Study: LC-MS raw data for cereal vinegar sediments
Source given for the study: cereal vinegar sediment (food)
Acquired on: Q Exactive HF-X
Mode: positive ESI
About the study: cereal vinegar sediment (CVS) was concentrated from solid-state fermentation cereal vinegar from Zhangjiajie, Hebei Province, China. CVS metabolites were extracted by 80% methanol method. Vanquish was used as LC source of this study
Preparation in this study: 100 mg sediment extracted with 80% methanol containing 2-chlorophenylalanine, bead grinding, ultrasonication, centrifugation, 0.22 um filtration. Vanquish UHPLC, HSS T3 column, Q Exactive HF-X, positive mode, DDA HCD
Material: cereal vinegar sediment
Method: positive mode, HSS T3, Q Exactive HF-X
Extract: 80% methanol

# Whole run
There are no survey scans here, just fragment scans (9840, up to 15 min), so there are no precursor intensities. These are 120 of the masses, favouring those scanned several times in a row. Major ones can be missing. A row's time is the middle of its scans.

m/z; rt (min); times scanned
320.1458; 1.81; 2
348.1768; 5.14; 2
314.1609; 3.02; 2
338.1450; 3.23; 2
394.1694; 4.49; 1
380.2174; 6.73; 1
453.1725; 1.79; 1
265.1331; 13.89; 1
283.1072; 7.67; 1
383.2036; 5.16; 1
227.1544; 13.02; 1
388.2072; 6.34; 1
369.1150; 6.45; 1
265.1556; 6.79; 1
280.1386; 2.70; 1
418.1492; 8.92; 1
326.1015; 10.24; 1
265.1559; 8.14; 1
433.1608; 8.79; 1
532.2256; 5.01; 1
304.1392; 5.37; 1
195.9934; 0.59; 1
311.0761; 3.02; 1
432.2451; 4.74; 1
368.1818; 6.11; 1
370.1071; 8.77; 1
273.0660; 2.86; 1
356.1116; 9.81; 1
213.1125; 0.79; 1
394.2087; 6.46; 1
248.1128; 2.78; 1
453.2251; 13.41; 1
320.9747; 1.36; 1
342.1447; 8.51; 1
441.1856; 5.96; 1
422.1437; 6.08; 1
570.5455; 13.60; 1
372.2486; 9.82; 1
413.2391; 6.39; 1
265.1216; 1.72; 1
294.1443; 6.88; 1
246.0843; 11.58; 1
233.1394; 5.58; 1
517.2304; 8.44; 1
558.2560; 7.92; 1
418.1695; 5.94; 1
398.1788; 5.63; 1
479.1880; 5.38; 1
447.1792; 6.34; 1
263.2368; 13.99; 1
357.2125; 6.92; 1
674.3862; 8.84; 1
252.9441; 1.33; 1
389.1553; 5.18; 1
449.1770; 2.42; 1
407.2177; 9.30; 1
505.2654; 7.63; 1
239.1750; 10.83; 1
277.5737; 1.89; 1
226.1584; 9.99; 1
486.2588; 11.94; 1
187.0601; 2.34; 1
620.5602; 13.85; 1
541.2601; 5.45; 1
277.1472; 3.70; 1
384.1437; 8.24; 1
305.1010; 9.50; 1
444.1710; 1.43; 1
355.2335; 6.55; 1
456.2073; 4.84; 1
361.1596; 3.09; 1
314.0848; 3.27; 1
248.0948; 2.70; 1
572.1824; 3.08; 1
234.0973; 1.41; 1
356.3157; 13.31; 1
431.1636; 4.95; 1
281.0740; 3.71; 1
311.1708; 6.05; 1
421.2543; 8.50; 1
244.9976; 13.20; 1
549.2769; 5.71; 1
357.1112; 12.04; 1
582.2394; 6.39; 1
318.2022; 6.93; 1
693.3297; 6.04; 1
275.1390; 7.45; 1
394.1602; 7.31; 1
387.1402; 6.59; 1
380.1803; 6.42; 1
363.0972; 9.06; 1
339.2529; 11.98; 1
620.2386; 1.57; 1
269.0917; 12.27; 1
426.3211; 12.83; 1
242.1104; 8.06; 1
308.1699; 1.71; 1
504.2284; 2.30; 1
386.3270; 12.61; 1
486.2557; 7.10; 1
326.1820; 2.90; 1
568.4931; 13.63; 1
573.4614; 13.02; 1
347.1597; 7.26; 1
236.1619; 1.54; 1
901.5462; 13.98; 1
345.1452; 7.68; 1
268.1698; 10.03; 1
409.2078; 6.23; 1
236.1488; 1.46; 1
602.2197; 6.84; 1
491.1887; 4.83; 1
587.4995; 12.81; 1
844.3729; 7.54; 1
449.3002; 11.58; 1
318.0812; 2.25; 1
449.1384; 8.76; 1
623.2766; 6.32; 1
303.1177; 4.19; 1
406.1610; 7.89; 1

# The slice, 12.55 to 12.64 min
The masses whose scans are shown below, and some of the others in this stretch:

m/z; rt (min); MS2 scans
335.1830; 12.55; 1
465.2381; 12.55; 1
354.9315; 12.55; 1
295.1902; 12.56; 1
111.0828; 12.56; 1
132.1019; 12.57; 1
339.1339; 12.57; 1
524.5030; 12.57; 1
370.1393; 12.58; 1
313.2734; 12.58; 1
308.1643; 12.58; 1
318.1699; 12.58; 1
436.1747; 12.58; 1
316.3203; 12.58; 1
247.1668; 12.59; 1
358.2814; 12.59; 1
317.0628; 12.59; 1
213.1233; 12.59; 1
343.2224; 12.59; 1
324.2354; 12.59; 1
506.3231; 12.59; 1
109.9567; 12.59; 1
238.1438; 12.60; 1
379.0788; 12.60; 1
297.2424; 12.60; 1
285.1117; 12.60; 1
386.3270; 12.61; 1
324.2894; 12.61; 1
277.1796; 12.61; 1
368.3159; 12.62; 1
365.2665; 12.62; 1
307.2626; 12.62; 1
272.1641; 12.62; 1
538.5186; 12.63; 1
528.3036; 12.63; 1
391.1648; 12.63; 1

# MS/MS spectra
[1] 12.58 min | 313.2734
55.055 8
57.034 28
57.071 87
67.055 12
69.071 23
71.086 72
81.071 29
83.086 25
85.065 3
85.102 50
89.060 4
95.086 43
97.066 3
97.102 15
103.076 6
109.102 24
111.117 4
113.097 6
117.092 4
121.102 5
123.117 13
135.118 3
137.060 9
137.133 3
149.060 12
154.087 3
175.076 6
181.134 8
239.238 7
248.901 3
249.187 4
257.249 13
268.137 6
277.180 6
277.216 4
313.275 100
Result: Fragment formulas: 85.102 C6H13+, 71.086 C5H11+, 57.071 C4H9+. Probably MG 16:0, C19H38O4, as [M+H-H2O]+. Confidence 0.83.

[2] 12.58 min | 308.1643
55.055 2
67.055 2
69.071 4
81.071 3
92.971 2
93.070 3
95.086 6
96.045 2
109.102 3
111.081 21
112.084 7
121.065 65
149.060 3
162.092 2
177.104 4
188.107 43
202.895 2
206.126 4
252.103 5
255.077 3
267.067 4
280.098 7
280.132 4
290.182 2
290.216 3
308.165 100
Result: Fragments: 188.107 C12H14NO+, 121.065 C8H9O+. Ion formula C20H22NO2+; adduct and structure open. Confidence 0.99.

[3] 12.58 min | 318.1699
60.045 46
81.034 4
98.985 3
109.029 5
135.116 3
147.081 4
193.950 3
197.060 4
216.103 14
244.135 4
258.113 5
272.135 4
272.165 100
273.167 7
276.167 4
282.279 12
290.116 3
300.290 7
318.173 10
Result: Assigned product ions: 272.165 C17H22NO2+, 258.113 C15H16NO3+, 244.135 C15H18NO2+, 216.103 C13H14NO2+, 109.029 C6H5O2+, 60.045 C2H6NO+. Ion formula C18H24NO4+; adduct and structure open. Confidence 0.98.

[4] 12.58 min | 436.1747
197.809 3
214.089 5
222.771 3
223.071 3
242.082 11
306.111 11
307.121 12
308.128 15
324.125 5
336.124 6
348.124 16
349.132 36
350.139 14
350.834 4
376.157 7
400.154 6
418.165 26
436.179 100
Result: Precursor loses H2O to 418.165. Assigned ions: 348.124 C21H18NO4+, 242.082 C14H12NO3+. Ion formula probably C25H26NO6+. Confidence 0.80.

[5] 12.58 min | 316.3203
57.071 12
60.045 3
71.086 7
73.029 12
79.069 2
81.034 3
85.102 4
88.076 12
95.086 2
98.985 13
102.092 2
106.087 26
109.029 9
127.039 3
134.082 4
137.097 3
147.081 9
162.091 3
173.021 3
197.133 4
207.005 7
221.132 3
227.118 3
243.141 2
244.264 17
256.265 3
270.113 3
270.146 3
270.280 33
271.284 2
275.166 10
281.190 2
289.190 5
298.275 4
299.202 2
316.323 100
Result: Assigned product ions: 270.280 C17H36NO+, 244.264 C15H34NO+. Ion formula C19H42NO2+; adduct and structure open. Confidence 0.94.

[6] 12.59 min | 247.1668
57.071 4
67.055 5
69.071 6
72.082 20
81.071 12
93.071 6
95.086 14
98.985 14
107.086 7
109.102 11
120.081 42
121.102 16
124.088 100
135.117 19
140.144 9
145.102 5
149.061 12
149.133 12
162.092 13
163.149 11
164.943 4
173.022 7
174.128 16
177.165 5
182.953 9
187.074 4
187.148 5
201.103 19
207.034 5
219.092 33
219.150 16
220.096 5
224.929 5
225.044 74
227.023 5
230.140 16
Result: Possibly a dimer of the ion at 124.088. Small ions: 174.128 C12H16N+, 135.117 C10H15+, 124.088 C6H10N3+, 121.102 C9H13+, 72.082 C4H10N+.

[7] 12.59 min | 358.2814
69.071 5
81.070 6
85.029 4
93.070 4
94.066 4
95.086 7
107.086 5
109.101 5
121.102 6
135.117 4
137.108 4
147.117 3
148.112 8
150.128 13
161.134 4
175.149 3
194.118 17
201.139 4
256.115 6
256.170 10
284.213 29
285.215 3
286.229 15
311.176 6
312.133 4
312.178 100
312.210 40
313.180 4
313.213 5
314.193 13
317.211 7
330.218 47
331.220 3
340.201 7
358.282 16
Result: Small ions: 121.102 C9H13+, 109.101 C8H13+, 95.086 C7H11+, 81.070 C6H9+.

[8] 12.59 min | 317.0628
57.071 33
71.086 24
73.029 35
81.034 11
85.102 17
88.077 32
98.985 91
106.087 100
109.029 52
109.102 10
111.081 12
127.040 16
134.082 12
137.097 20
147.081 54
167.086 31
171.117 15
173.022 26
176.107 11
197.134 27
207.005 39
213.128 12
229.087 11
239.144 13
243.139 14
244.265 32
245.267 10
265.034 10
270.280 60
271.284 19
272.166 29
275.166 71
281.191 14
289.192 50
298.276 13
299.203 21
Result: Small ions: 109.029 C6H5O2+, 106.087 C4H12NO2+, 85.102 C6H13+, 73.029 C3H5O2+, 71.086 C5H11+.

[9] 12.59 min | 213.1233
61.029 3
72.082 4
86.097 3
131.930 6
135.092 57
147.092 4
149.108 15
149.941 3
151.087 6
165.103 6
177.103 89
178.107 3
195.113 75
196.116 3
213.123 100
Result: Peaks explained: 195.113 C10H15N2O2+, 177.103 C10H13N2O+, 165.103 C9H13N2O+, 151.087 C8H11N2O+, 149.108 C9H13N2+, 135.092 C8H11N2+. C10H17N2O3+; most likely C10H16N2O3 as [M+H]+. No structure assigned. Confidence 0.99.
Possible structures for C10H16N2O3 [M+H]+ (probability):
  Cc1cnc(C)c(CC(O)C(O)CO)n1 (in silico), p=8%
  4-(5,6-dimethylpyrazin-2-yl)butane-1,2,3-triol, Cc1ncc(CC(O)C(O)CO)nc1C, p=7%
  Cc1cnc(CC(O)C(O)CO)c(C)n1 (in silico), p=4%
  other, p=81%

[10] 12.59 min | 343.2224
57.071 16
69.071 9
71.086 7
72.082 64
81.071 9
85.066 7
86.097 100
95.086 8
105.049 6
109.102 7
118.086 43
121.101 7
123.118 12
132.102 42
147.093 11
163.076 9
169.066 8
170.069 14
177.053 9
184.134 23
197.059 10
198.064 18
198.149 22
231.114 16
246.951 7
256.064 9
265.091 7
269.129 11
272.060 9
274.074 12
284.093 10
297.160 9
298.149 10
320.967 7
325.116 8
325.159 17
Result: Peaks explained: 86.097 C5H12N+, 72.082 C4H10N+. C17H31N2O5+; most likely C17H30N2O5 as [M+H]+. No structure assigned. Confidence 0.96.

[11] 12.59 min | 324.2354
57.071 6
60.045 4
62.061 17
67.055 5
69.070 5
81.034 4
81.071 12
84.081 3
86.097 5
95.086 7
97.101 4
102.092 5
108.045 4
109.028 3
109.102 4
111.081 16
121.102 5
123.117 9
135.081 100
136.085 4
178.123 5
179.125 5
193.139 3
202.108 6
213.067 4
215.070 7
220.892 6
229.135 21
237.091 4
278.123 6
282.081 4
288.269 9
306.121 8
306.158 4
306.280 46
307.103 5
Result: Small ions: 135.081 C9H11O+, 123.117 C9H15+, 111.081 C7H11O+, 95.086 C7H11+, 81.071 C6H9+.

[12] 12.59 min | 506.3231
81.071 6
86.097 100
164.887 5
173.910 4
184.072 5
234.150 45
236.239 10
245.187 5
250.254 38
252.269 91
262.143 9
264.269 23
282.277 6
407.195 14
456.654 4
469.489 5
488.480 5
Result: Small ions: 86.097 C5H12N+, 81.071 C6H9+.

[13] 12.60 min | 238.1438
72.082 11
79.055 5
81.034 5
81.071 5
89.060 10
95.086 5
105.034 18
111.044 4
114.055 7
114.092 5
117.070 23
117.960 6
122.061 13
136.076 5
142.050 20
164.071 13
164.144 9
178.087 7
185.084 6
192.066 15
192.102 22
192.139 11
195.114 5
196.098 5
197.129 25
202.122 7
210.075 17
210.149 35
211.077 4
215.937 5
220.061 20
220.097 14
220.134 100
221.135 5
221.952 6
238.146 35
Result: Precursor loses H2O to 220.134, CH2O2 to 192.139, C2H6O to 192.102. Assigned product ions: 220.134 C13H18NO2+, 192.102 C11H14NO2+, 142.050 C6H8NO3+, 117.070 C9H9+. C13H20NO3+; most likely C13H19NO3 as [M+H]+. No structure assigned. Confidence 0.86.

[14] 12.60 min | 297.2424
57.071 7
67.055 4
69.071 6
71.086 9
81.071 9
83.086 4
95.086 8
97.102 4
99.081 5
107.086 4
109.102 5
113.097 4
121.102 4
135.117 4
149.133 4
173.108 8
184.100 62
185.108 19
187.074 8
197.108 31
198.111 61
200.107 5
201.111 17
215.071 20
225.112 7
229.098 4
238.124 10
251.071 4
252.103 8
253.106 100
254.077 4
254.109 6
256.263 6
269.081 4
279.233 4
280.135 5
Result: Assigned ions: 95.086 C7H11+, 81.071 C6H9+, 71.086 C5H11+, 57.071 C4H9+. Ion formula probably C18H33O3+. Some main peaks are unassigned, so the spectrum may be mixed.

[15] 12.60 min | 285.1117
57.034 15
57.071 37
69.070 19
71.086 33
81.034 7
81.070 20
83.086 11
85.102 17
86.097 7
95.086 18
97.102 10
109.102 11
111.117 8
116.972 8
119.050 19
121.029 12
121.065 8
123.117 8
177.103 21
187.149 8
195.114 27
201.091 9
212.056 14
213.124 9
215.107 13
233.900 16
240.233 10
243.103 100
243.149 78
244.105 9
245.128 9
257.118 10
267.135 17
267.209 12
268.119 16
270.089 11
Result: Precursor loses C2H2O to 243.103. Small ions: 95.086 C7H11+, 85.102 C6H13+, 81.070 C6H9+, 71.086 C5H11+, 69.070 C5H9+.

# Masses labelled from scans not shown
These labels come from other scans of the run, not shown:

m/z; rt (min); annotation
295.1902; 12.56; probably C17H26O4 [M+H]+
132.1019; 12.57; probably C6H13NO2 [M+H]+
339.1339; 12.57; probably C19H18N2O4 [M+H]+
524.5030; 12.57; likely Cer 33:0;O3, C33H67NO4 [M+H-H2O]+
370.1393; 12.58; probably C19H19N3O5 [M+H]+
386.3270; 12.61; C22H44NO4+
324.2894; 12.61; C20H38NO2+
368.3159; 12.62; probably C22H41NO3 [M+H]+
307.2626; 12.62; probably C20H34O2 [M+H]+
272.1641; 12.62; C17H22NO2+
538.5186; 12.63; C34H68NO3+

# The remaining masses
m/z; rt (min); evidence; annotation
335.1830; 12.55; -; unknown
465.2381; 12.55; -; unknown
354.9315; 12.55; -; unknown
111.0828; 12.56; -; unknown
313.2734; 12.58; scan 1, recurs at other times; likely MG 16:0, C19H38O4 [M+H-H2O]+ (perhaps background, or a peak's tail)
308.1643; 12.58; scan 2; C20H22NO2+
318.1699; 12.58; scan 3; C18H24NO4+
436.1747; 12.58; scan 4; tentatively C25H26NO6+
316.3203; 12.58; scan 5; C19H42NO2+
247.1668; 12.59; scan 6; unknown
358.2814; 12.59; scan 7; unknown
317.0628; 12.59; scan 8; unknown
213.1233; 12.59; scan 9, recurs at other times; probably C10H16N2O3 [M+H]+ (perhaps background, or a peak's tail)
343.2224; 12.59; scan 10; probably C17H30N2O5 [M+H]+
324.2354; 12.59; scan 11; unknown
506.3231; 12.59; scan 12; unknown
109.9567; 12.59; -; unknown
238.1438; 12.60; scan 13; probably C13H19NO3 [M+H]+
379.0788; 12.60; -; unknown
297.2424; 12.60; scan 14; tentatively C18H33O3+ (the spectrum may be mixed)
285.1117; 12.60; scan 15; unknown
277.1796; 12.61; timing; probably [M+H-H2O]+ of the molecule that gives 295.1902 (C17H26O4)
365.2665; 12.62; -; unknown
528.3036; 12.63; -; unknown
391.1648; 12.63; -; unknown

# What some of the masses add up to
- At 12.56 min, 2 masses probably come from one molecule, C17H26O4: 295.1902 [M+H]+ and 277.1796 [M+H-H2O]+.